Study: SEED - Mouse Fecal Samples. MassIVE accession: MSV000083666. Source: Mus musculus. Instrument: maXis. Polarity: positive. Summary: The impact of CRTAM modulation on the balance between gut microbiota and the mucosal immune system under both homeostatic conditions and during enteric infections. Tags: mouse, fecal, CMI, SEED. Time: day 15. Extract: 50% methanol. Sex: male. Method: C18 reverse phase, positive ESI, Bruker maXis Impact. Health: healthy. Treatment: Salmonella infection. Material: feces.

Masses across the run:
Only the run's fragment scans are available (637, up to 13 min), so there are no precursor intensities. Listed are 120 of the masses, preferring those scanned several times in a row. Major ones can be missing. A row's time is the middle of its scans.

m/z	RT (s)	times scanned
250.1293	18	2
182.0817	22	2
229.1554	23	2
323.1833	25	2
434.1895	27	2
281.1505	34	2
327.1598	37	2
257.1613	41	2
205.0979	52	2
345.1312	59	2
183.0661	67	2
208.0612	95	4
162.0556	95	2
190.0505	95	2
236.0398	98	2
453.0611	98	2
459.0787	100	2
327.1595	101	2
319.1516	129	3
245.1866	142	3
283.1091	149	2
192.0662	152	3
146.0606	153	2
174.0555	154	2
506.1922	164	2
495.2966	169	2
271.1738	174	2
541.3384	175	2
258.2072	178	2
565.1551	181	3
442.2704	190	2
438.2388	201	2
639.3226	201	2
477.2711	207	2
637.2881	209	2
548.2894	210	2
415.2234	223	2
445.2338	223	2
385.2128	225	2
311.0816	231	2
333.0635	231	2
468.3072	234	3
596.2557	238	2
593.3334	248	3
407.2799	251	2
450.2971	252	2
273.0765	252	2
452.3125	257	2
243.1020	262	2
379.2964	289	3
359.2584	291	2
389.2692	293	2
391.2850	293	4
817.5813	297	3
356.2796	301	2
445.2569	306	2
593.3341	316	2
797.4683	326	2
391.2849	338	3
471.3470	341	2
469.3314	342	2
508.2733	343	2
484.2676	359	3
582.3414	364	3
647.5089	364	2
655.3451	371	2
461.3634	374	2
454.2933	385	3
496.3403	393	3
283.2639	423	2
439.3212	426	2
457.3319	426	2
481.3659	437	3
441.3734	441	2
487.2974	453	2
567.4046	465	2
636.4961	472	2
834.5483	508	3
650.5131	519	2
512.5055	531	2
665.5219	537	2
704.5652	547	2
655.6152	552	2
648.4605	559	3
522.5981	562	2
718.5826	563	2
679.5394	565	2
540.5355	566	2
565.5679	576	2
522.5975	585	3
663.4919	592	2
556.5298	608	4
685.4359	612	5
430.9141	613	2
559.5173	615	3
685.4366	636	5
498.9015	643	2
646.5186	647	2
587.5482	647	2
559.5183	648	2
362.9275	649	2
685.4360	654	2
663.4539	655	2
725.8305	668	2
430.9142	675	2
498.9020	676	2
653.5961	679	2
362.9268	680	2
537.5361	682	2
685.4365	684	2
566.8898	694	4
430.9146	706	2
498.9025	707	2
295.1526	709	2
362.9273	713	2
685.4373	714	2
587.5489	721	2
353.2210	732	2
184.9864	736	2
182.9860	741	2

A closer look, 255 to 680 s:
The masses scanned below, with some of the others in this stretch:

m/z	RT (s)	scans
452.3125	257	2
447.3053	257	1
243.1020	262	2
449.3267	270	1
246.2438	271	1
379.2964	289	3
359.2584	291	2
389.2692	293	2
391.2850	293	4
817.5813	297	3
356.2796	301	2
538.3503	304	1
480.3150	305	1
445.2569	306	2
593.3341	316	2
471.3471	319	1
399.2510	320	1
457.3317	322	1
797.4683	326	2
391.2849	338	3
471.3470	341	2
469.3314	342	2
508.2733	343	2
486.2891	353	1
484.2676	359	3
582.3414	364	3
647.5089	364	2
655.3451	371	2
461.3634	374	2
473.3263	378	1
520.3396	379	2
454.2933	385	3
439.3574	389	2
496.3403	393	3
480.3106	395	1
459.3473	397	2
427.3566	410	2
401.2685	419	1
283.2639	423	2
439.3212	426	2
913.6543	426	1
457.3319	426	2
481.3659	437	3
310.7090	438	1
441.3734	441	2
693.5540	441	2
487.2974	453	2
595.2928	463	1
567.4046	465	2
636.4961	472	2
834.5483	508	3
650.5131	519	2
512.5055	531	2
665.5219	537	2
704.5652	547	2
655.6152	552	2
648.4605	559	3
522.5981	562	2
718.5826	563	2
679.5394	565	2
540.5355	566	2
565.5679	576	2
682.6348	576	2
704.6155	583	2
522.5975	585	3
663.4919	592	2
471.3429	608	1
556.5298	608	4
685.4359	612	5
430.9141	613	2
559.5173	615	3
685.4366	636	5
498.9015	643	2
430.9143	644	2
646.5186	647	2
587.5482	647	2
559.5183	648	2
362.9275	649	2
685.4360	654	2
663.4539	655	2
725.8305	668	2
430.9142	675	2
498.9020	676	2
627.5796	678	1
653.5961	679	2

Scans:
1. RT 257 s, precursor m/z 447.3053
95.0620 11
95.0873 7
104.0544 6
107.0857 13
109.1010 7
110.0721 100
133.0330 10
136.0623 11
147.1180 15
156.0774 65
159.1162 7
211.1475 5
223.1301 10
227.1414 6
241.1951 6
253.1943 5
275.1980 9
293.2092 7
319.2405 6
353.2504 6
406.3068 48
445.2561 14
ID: By mass alone: 147.1180 C11H15+, 109.1010 C8H13+, 107.0857 C8H11+.

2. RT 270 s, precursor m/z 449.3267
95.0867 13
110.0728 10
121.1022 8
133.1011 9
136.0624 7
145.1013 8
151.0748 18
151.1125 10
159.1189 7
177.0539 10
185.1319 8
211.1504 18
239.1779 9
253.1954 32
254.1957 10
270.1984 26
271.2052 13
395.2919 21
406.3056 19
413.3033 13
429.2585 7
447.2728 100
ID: The ion is C27H45O5+. This scan alone may not settle the call.

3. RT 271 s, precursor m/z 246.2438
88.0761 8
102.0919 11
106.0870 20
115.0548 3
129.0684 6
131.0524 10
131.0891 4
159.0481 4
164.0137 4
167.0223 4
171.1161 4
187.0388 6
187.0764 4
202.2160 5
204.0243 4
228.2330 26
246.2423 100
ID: C14H32NO2+; most likely C14H31NO2 as [M+H]+. No structure assigned.
Peaks: 246.2423: C14H32NO2+ precursor | 228.2330: C14H30NO+ loss of H2O | 202.2160: C12H28NO+ loss of C2H4O | 106.0870: C4H12NO2+ | 102.0919: C5H12NO+ | 88.0761: C4H10NO+
Candidates, with the chance of each: 10% 2-[decyl(2-hydroxyethyl)amino]ethanol, CCCCCCCCCCN(CCO)CCO as [M+H]+ | 10% Myristic acid, CCCCCCCCCCCCCC(=O)O as [M+NH4]+ | 80% other

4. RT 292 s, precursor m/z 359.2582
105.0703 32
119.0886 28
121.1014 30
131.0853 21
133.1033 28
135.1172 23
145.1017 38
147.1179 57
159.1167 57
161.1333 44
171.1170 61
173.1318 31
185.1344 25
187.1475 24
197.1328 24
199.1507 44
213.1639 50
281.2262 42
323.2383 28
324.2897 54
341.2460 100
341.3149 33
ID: [M+H-2H2O]+ of C23H38O5, probably Norcholic acid, CC(CC(=O)O)C1CCC2C3C(O)CC4CC(O)CCC4(C)C3CC(O)C12C.
Peaks: 323.2383: C23H31O+ loss of 2 H2O | 281.2262: C21H29+ loss of C2H6O3 | 213.1639: C16H21+ | 197.1328: C15H17+ | 185.1344: C14H17+ | 171.1170: C13H15+ | 161.1333: C12H17+ | 159.1167: C12H15+ | 147.1179: C11H15+ | 145.1017: C11H13+ | 135.1172: C10H15+ | 131.0853: C10H11+ | 121.1014: C9H13+ | 105.0703: C8H9+
Candidates for C23H38O5 [M+H-2H2O]+, with the chance of each: 74% Norcholic acid, CC(CC(=O)O)C1CCC2C3C(O)CC4CC(O)CCC4(C)C3CC(O)C12C | 5% Noravicholic acid, CC(CC(=O)O)C1C(O)CC2C3C(O)CC4CC(O)CCC4(C)C3CCC21C | 21% other

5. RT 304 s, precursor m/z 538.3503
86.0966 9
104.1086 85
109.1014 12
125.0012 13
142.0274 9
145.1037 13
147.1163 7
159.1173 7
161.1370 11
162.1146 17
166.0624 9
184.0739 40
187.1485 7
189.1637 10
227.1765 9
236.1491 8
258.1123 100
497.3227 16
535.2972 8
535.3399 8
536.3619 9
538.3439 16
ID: A weak lead: LPC 18:1;O, C26H52NO8P, [M+H]+.
Peaks: 497.3227: C24H50O8P+ loss of C2H3N | 236.1491: C10H22NO5+ | 189.1637: C14H21+ | 187.1485: C14H19+ | 184.0739: C5H15NO4P+ | 166.0624: C5H13NO3P+ | 159.1173: C12H15+ | 142.0274: C2H9NO4P+ | 125.0012: C2H6O4P+ | 109.1014: C8H13+ | 86.0966: C5H12N+

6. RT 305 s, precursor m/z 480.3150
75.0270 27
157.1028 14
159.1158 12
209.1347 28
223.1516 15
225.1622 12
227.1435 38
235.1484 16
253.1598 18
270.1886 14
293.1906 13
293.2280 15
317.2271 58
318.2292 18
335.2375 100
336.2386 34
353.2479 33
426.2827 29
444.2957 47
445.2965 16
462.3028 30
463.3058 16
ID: [M+H]+ of C27H45NO4S, probably CSCCNC(=O)CCC(C)C1CCC2C3C(=O)CC4CC(O)CCC4(C)C3CC(O)C12C. Likely class: Steroids and steroid derivatives.
Peaks: 462.3028: C27H44NO3S+ loss of H2O | 444.2957: C27H42NO2S+ loss of 2 H2O | 426.2827: C27H40NOS+ loss of 3 H2O | 353.2479: C24H33O2+ | 335.2375: C24H31O+ | 317.2271: C24H29+ | 270.1886: C15H28NOS+ | 253.1598: C18H21O+ | 235.1484: C18H19+ | 227.1435: C16H19O+ | 223.1516: C14H23S+ | 209.1347: C16H17+ | 157.1028: C12H13+ | 75.0270: C3H7S+
Candidates for C27H45NO4S [M+H]+, with the chance of each: 73% CSCCNC(=O)CCC(C)C1CCC2C3C(=O)CC4CC(O)CCC4(C)C3CC(O)C12C | 27% other

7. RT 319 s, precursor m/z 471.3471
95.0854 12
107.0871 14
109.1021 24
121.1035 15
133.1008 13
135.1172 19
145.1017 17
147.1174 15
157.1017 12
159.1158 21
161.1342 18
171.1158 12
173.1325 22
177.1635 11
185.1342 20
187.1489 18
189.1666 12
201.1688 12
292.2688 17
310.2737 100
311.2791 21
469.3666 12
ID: The ion is C30H47O4+.

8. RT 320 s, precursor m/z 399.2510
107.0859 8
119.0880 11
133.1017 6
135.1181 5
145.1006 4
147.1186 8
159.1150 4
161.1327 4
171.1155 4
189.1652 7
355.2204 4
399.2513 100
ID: Ion formula probably C23H36NaO4+.
Peaks: 399.2513: C23H36NaO4+ precursor | 189.1652: C14H21+ | 161.1327: C12H17+ | 135.1181: C10H15+ | 133.1017: C10H13+ | 107.0859: C8H11+

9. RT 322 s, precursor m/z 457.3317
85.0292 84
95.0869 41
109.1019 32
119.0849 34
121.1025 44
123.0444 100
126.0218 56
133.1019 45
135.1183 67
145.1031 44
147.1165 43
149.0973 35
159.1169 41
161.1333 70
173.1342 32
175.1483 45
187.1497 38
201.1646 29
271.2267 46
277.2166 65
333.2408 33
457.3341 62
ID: The ion is C29H45O4+. This scan alone may not settle the call.
Peaks: 457.3341: C29H45O4+ precursor | 277.2166: C18H29O2+ | 271.2267: C16H31O3+ | 201.1646: C15H21+ | 187.1497: C14H19+ | 175.1483: C13H19+ | 173.1342: C13H17+ | 161.1333: C12H17+ | 159.1169: C12H15+ | 149.0973: C10H13O+ | 147.1165: C11H15+ | 135.1183: C10H15+ | 133.1019: C10H13+ | 123.0444: C7H7O2+ | 121.1025: C9H13+ | 109.1019: C8H13+ | 95.0869: C7H11+ | 85.0292: C4H5O2+

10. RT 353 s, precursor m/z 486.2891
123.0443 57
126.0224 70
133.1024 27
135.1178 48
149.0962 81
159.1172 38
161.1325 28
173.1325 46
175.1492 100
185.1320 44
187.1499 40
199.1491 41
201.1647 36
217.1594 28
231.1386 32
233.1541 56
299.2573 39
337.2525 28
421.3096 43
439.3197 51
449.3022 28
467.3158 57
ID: Ion formula probably C25H44NO6S+.
Peaks: 337.2525: C24H33O+ | 233.1541: C15H21O2+ | 231.1386: C15H19O2+ | 217.1594: C15H21O+ | 201.1647: C15H21+ | 199.1491: C15H19+ | 187.1499: C14H19+ | 185.1320: C14H17+ | 175.1492: C13H19+ | 173.1325: C13H17+ | 161.1325: C12H17+ | 159.1172: C12H15+ | 149.0962: C10H13O+ | 135.1178: C10H15+ | 133.1024: C10H13+ | 126.0224: C2H8NO3S+ | 123.0443: C7H7O2+
Candidates for C25H43NO6S [M+H]+, with the chance of each: 15% CC(CC(=O)NCCS(=O)(=O)O)C1CCC2C1C(C)CC1C2C(O)CC2CC(O)CCC21C | 7% CC(CCC(=O)NCS(=O)(=O)O)C1CCC2C3C(O)CC4CC(O)CCC4(C)C3CCC12C | 78% other

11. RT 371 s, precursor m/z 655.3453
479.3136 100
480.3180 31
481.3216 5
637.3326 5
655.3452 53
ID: Neutral losses: C6H8O6 to 479.3136. Tentative formulas, best first: C32H51N2O12+ 0.26.

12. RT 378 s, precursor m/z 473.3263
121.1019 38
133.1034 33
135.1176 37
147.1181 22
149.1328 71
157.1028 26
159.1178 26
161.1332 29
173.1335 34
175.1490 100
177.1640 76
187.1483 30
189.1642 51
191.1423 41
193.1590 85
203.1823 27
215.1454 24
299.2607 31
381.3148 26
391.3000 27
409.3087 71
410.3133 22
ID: C29H45O5+; most likely C29H44O5 as [M+H]+. No structure assigned.
Peaks: 391.3000: C28H39O+ | 381.3148: C27H41O+ loss of C2H4O4 | 299.2607: C18H35O3+ | 193.1590: C13H21O+ | 189.1642: C14H21+ | 187.1483: C14H19+ | 177.1640: C13H21+ | 175.1490: C13H19+ | 173.1335: C13H17+ | 161.1332: C12H17+ | 159.1178: C12H15+ | 157.1028: C12H13+ | 149.1328: C11H17+ | 147.1181: C11H15+ | 135.1176: C10H15+ | 121.1019: C9H13+

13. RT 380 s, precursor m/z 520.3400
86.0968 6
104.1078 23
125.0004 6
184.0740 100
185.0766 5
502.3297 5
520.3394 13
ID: lysophosphatidylcholine; LPC 18:2; C26H50NO7P; [M+H]+. The chain is known only by its carbons and double bonds.
Peaks: 520.3394: C26H51NO7P+ precursor | 502.3297: C26H49NO6P+ loss of H2O | 184.0740: C5H15NO4P+ | 125.0004: C2H6O4P+ | 104.1078: C5H14NO+ | 86.0968: C5H12N+

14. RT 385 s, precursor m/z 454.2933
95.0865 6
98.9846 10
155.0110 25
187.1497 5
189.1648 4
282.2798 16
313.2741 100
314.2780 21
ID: lysophosphatidylethanolamine; LPE 16:0; C21H44NO7P; [M+H]+.
Peaks: 313.2741: C19H37O3+ | 282.2798: C18H36NO+ | 189.1648: C14H21+ | 187.1497: C14H19+ | 155.0110: C3H8O5P+ | 98.9846: H4O4P+ | 95.0865: C7H11+

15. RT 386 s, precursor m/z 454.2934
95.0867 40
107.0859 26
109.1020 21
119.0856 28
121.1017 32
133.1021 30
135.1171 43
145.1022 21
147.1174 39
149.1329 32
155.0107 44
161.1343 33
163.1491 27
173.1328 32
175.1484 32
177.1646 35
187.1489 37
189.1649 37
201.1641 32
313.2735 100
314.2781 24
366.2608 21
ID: [M+H]+ of LPE 16:0, C21H44NO7P (rule-based lipid annotation).
Peaks: 313.2735: C19H37O3+ | 201.1641: C15H21+ | 189.1649: C14H21+ | 187.1489: C14H19+ | 177.1646: C13H21+ | 175.1484: C13H19+ | 173.1328: C13H17+ | 163.1491: C12H19+ | 155.0107: C3H8O5P+ | 149.1329: C11H17+ | 147.1174: C11H15+ | 145.1022: C11H13+ | 135.1171: C10H15+ | 133.1021: C10H13+ | 121.1017: C9H13+ | 119.0856: C9H11+ | 109.1020: C8H13+ | 107.0859: C8H11+ | 95.0867: C7H11+

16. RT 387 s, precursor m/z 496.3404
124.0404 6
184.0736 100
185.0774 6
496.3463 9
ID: The ion is C24H51NO7P+.
Peaks: 496.3463: C24H51NO7P+ precursor | 184.0736: C5H15NO4P+ | 124.0404: C6H6NO2+

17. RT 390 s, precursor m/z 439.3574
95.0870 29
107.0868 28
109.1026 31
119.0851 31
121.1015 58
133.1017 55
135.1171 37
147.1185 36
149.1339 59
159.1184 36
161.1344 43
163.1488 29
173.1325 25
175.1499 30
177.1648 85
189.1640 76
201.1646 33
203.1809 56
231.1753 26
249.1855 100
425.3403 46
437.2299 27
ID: The ion is C30H47O2+.
Peaks: 249.1855: C16H25O2+ | 231.1753: C16H23O+ | 203.1809: C15H23+ | 201.1646: C15H21+ | 189.1640: C14H21+ | 177.1648: C13H21+ | 175.1499: C13H19+ | 173.1325: C13H17+ | 163.1488: C12H19+ | 159.1184: C12H15+ | 149.1339: C11H17+ | 147.1185: C11H15+ | 135.1171: C10H15+ | 133.1017: C10H13+ | 121.1015: C9H13+ | 119.0851: C9H11+ | 109.1026: C8H13+ | 107.0868: C8H11+ | 95.0870: C7H11+

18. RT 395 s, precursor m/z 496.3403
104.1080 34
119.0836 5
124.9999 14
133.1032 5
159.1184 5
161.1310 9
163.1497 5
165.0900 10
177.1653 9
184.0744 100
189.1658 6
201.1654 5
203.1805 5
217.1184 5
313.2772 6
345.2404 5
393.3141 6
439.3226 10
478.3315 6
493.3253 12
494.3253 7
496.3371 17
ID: Fragments are those of a lysophosphatidylcholine. Mass fits LPC 16:0, C24H50NO7P, as [M+H]+.
Peaks: 496.3371: C24H51NO7P+ precursor | 478.3315: C24H49NO6P+ loss of H2O | 439.3226: C22H48O6P+ loss of C2H3NO | 393.3141: C21H46O4P+ | 203.1805: C15H23+ | 201.1654: C15H21+ | 189.1658: C14H21+ | 184.0744: C5H15NO4P+ | 177.1653: C13H21+ | 163.1497: C12H19+ | 159.1184: C12H15+ | 124.9999: C2H6O4P+ | 104.1080: C5H14NO+

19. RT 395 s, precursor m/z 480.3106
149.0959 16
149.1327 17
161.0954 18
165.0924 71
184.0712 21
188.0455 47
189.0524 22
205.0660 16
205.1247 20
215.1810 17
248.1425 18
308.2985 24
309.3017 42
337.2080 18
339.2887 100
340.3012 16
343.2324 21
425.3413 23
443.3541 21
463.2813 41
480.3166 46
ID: Ion formula probably C23H47NO7P+. This scan alone may not settle the call.
Peaks: 463.2813: C23H44O7P+ loss of NH3 | 339.2887: C21H39O3+ | 248.1425: C11H23NO3P+ | 215.1810: C16H23+ | 189.0524: C4H14O6P+ | 165.0924: C10H13O2+ | 149.1327: C11H17+ | 149.0959: C10H13O+

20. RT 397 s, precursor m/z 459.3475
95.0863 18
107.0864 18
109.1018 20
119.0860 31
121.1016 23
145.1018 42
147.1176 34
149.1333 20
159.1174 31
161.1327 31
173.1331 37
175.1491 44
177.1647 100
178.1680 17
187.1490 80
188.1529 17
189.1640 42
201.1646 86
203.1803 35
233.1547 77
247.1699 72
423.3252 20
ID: C29H47O4+; most likely C29H46O4 as [M+H]+. No structure assigned.
Peaks: 423.3252: C29H43O2+ loss of 2 H2O | 247.1699: C16H23O2+ | 233.1547: C15H21O2+ | 203.1803: C15H23+ | 201.1646: C15H21+ | 189.1640: C14H21+ | 187.1490: C14H19+ | 177.1647: C13H21+ | 175.1491: C13H19+ | 173.1331: C13H17+ | 161.1327: C12H17+ | 159.1174: C12H15+ | 149.1333: C11H17+ | 147.1176: C11H15+ | 145.1018: C11H13+ | 121.1016: C9H13+ | 119.0860: C9H11+ | 109.1018: C8H13+ | 107.0864: C8H11+ | 95.0863: C7H11+

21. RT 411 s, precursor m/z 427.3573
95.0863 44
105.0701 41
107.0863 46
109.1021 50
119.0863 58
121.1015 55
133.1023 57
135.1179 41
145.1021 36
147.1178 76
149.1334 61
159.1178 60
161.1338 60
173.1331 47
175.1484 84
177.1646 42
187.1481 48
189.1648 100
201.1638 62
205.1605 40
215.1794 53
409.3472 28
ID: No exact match. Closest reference: Soyaspongenol C, CC1(C)C=CC2(C)CCC3(C)C(=CCC4C5(C)CCC(O)C(C)(CO)C5CCC43C)C2C1 ([M+H]+ 441.3727), shifted by -14.0157 (-CH2). So [M+H]+ of C29H46O2. Likely change: one CH2 fewer (demethylated form or lower homolog). The formula is firmer than the structure.
Peaks: 409.3472: C29H45O+ loss of H2O | 215.1794: C16H23+ | 205.1605: C14H21O+ | 201.1638: C15H21+ | 189.1648: C14H21+ | 187.1481: C14H19+ | 177.1646: C13H21+ | 175.1484: C13H19+ | 173.1331: C13H17+ | 161.1338: C12H17+ | 159.1178: C12H15+ | 149.1334: C11H17+ | 147.1178: C11H15+ | 145.1021: C11H13+ | 135.1179: C10H15+ | 133.1023: C10H13+ | 121.1015: C9H13+ | 119.0863: C9H11+ | 109.1021: C8H13+ | 107.0863: C8H11+ | 105.0701: C8H9+ | 95.0863: C7H11+

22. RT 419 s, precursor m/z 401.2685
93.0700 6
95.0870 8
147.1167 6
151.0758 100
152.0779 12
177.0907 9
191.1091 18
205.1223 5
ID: Ion formula probably C25H37O4+.
Peaks: 205.1223: C13H17O2+ | 177.0907: C11H13O2+ | 151.0758: C9H11O2+ | 147.1167: C11H15+ | 95.0870: C7H11+ | 93.0700: C7H9+
Candidates for C25H36O4 [M+H]+, with the chance of each: 38% 11'-carboxy-gamma-tocotrienol, CC(=CCCC1(C)CCc2cc(O)c(C)c(C)c2O1)CCC=C(C)CCC(=O)O | 62% other

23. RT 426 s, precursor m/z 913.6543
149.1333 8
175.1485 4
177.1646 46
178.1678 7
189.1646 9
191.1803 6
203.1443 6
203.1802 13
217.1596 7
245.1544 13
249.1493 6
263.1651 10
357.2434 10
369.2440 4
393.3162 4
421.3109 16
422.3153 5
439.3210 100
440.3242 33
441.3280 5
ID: Ion formula probably C58H89O8+.
Peaks: 439.3210: C29H43O3+ | 421.3109: C29H41O2+ | 393.3162: C28H41O+ | 369.2440: C24H33O3+ | 357.2434: C23H33O3+ | 263.1651: C16H23O3+ | 249.1493: C15H21O3+ | 245.1544: C16H21O2+ | 217.1596: C15H21O+ | 203.1802: C15H23+ | 203.1443: C14H19O+ | 191.1803: C14H23+ | 189.1646: C14H21+ | 177.1646: C13H21+ | 175.1485: C13H19+ | 149.1333: C11H17+

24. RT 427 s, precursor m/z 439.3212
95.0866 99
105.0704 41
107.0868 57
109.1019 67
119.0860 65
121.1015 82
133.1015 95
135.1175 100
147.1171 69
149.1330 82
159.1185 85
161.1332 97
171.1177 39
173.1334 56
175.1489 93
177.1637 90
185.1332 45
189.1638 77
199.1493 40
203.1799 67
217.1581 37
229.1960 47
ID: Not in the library, but it fragments like 3-Hydroxy-11-ursen-28,13-olide (CC1CCC23CCC4(C)C5(C)CCC6C(C)(C)C(O)CCC6(C)C5C=CC4(OC2=O)C3C1C) offset by -16.0313 = -CH4. Ion C29H43O3+, neutral C29H42O3. The scaffold is a hypothesis.
Peaks: 229.1960: C17H25+ | 203.1799: C15H23+ | 199.1493: C15H19+ | 189.1638: C14H21+ | 185.1332: C14H17+ | 177.1637: C13H21+ | 175.1489: C13H19+ | 173.1334: C13H17+ | 171.1177: C13H15+ | 161.1332: C12H17+ | 159.1185: C12H15+ | 149.1330: C11H17+ | 147.1171: C11H15+ | 135.1175: C10H15+ | 133.1015: C10H13+ | 121.1015: C9H13+ | 119.0860: C9H11+ | 109.1019: C8H13+ | 107.0868: C8H11+ | 105.0704: C8H9+ | 95.0866: C7H11+

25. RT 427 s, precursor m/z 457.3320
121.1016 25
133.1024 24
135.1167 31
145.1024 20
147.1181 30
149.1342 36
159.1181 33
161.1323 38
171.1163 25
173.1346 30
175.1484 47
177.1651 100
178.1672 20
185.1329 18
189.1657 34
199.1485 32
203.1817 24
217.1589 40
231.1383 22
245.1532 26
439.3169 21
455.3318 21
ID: C29H45O4+; most likely C29H44O4 as [M+H]+. No structure assigned.
Peaks: 245.1532: C16H21O2+ | 231.1383: C15H19O2+ | 217.1589: C15H21O+ | 199.1485: C15H19+ | 189.1657: C14H21+ | 185.1329: C14H17+ | 177.1651: C13H21+ | 175.1484: C13H19+ | 161.1323: C12H17+ | 159.1181: C12H15+ | 149.1342: C11H17+ | 147.1181: C11H15+ | 145.1024: C11H13+ | 135.1167: C10H15+ | 133.1024: C10H13+ | 121.1016: C9H13+

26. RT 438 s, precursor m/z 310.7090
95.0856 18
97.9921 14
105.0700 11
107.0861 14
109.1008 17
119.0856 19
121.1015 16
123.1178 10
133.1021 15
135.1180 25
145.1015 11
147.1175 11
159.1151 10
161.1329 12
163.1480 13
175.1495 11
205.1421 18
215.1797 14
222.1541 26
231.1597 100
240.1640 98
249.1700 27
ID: By mass alone: 107.0861 C8H11+, 105.0700 C8H9+, 95.0856 C7H11+.

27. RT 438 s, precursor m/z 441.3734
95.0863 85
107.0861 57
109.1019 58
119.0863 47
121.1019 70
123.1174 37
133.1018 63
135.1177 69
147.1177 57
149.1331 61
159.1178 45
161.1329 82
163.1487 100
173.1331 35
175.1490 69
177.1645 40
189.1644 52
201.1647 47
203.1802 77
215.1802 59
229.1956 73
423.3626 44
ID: [M+H]+ of Soyaspongenol C (C30H48O2); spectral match. CC1(C)C=CC2(C)CCC3(C)C(=CCC4C5(C)CCC(O)C(C)(CO)C5CCC43C)C2C1.
Peaks: 423.3626: C30H47O+ loss of H2O | 229.1956: C17H25+ | 215.1802: C16H23+ | 203.1802: C15H23+ | 201.1647: C15H21+ | 189.1644: C14H21+ | 177.1645: C13H21+ | 175.1490: C13H19+ | 173.1331: C13H17+ | 163.1487: C12H19+ | 161.1329: C12H17+ | 159.1178: C12H15+ | 149.1331: C11H17+ | 147.1177: C11H15+ | 135.1177: C10H15+ | 133.1018: C10H13+ | 123.1174: C9H15+ | 121.1019: C9H13+ | 119.0863: C9H11+ | 109.1019: C8H13+ | 107.0861: C8H11+ | 95.0863: C7H11+

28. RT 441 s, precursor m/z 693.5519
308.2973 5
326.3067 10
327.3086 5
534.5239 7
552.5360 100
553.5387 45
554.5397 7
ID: A weak lead: PE-Cer 35:0;O3, C37H77N2O7P, [M+H]+.
Peaks: 552.5360: C35H70NO3+ | 534.5239: C35H68NO2+ | 326.3067: C20H40NO2+ | 308.2973: C20H38NO+

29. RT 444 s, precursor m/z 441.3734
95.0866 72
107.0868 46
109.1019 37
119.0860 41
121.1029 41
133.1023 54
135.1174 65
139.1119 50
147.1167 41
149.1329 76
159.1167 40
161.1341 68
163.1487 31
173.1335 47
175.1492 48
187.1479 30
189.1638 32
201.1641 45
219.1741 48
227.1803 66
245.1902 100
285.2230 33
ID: [M+H]+ of C30H48O2, probably Soyaspongenol C, CC1(C)C=CC2(C)CCC3(C)C(=CCC4C5(C)CCC(O)C(C)(CO)C5CCC43C)C2C1. Likely class: Prenol lipids.
Peaks: 285.2230: C20H29O+ | 245.1902: C17H25O+ | 227.1803: C17H23+ | 219.1741: C15H23O+ | 201.1641: C15H21+ | 189.1638: C14H21+ | 187.1479: C14H19+ | 175.1492: C13H19+ | 173.1335: C13H17+ | 163.1487: C12H19+ | 161.1341: C12H17+ | 159.1167: C12H15+ | 149.1329: C11H17+ | 147.1167: C11H15+ | 139.1119: C9H15O+ | 135.1174: C10H15+ | 133.1023: C10H13+ | 119.0860: C9H11+ | 109.1019: C8H13+ | 107.0868: C8H11+ | 95.0866: C7H11+
Candidates for C30H48O2 [M+H]+, with the chance of each: 73% Soyaspongenol C, CC1(C)C=CC2(C)CCC3(C)C(=CCC4C5(C)CCC(O)C(C)(CO)C5CCC43C)C2C1 | 5% allobetulone, CC1(C)CCC23CCC4(C)C(CCC5C6(C)CCC(=O)C(C)(C)C6CCC54C)C2C1OC3 | 4% betulone, C=C(C)C1CCC2(CO)CCC3(C)C(CCC4C5(C)CCC(=O)C(C)(C)C5CCC43C)C12 | 18% other

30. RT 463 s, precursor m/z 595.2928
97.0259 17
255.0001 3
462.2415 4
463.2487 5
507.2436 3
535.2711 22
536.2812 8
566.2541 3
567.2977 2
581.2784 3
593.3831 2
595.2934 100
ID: Ion formula probably C35H39N4O5+.
Peaks: 595.2934: C35H39N4O5+ precursor | 581.2784: C34H37N4O5+ loss of CH2 | 567.2977: C34H39N4O4+ loss of CO | 566.2541: C33H34N4O5+• | 535.2711: C33H35N4O3+ loss of C2H4O2 | 507.2436: C31H31N4O3+ loss of C4H8O2 | 462.2415: C27H32N3O4+
Candidates for C35H38N4O5 [M+H]+, with the chance of each: 11% CCC1=C(C=O)c2cc3nc(c(C)c4[nH]c(c5c6[nH]c(cc1n2)c(CC)c6C(O)=C5)C(CCC(=O)O)C4C)C(C)=C3C(C)O | 3% C=Cc1c(C)c2cc3[nH]c(cc4nc(cc5nc(cc1[nH]2)C(C)=C5CCC(=O)O)C(CCC(=O)O)=C4C)c(C)c3CCOC | 86% other

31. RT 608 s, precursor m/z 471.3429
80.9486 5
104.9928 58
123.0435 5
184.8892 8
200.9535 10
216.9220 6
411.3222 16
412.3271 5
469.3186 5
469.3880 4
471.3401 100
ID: Neutral losses: C2H4O2 to 411.3222. Tentative formulas, best first: C25H47N2O6+ 0.08.

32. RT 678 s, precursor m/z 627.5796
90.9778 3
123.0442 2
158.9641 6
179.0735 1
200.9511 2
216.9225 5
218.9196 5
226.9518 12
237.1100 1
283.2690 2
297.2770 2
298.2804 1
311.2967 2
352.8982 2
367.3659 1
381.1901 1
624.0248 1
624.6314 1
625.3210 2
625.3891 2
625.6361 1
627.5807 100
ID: Likely inorganic or metal-containing ion.

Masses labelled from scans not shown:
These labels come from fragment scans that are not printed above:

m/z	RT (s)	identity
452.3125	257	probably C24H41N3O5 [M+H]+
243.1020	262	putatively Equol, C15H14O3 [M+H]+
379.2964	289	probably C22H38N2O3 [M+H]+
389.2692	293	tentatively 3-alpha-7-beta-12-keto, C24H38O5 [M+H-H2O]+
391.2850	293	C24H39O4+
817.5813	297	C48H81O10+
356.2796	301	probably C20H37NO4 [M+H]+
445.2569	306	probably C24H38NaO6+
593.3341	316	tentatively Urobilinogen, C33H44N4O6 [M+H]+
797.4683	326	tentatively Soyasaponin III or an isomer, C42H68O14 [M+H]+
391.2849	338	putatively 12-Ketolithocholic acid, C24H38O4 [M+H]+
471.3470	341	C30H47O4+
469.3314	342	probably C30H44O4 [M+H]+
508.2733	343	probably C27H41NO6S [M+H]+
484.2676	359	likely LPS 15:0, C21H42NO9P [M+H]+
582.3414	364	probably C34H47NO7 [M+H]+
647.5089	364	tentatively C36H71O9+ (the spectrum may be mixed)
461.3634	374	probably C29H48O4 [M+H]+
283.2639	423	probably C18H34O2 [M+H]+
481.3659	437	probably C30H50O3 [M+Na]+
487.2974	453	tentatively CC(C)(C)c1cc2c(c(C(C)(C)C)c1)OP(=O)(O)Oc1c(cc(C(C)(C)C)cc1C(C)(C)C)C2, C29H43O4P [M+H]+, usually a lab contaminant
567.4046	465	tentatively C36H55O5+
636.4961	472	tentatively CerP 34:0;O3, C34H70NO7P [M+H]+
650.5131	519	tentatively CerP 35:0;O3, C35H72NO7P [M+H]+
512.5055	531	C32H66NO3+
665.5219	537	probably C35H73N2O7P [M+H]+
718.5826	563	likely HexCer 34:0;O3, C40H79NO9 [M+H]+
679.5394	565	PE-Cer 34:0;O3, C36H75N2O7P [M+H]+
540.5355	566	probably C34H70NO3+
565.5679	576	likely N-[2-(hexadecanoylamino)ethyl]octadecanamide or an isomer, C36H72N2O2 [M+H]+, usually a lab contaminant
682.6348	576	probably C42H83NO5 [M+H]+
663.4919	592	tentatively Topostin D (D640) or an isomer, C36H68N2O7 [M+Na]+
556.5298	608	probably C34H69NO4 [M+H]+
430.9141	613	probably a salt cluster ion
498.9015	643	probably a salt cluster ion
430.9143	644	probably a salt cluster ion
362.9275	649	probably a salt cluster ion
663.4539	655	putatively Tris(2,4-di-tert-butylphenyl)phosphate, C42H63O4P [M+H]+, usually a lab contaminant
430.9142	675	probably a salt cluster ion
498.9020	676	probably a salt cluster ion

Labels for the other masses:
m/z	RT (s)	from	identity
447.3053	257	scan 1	unknown
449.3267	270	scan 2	probably C27H45O5+
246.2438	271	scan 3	probably C14H31NO2 [M+H]+
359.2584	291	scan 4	likely Norcholic acid, C23H38O5 [M+H-2H2O]+
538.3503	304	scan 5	tentatively LPC 18:1;O, C26H52NO8P [M+H]+
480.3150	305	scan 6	likely CSCCNC(=O)CCC(C)C1CCC2C3C(=O)CC4CC(O)CCC4(C)C3CC(O)C12C, C27H45NO4S [M+H]+
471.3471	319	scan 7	probably C30H47O4+
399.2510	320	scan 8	tentatively C23H36NaO4+
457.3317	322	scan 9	probably C29H45O4+
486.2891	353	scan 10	tentatively C25H44NO6S+
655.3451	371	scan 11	unknown
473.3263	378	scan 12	probably C29H44O5 [M+H]+
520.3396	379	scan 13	LPC 18:2, C26H50NO7P [M+H]+
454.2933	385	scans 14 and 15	LPE 16:0, C21H44NO7P [M+H]+
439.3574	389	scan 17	C30H47O2+
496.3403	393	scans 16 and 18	LPC 16:0, C24H50NO7P [M+H]+
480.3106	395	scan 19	tentatively C23H47NO7P+
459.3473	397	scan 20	probably C29H46O4 [M+H]+
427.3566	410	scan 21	probably C29H46O2 [M+H]+
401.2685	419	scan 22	tentatively C25H37O4+
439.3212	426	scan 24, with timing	probably [M+H-H2O]+ of the molecule that gives 457.3319 (C29H44O4)
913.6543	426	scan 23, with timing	probably [2M+H]+ of the molecule that gives 457.3319 (C29H44O4)
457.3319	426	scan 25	probably C29H44O4 [M+H]+
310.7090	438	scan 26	unknown
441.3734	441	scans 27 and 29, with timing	putatively Soyaspongenol C, C30H48O2 [M+H]+, though it may just be [M+H-H2O]+ of the molecule that gives 481.3659 (C30H50O3)
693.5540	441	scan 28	tentatively PE-Cer 35:0;O3, C37H77N2O7P [M+H]+
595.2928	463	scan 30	tentatively C35H39N4O5+
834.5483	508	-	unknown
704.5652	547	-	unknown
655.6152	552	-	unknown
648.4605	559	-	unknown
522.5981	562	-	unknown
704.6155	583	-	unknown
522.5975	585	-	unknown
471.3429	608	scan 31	unknown
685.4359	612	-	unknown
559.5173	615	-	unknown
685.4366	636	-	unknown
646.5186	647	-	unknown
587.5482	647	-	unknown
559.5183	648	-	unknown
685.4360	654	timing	probably [M+Na]+ of the molecule that gives 663.4539 (putatively Tris(2,4-di-tert-butylphenyl)phosphate), usually a lab contaminant
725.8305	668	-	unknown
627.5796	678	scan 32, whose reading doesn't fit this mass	unknown
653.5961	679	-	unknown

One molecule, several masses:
- At 426 s, 3 masses probably come from one molecule, C29H44O4: 457.3319 [M+H]+, 439.3212 [M+H-H2O]+ and 913.6543 [2M+H]+.
- At 655 s, 2 masses probably come from one molecule, putatively Tris(2,4-di-tert-butylphenyl)phosphate (C42H63O4P), usually a lab contaminant: 663.4539 [M+H]+ and 685.4360 [M+Na]+.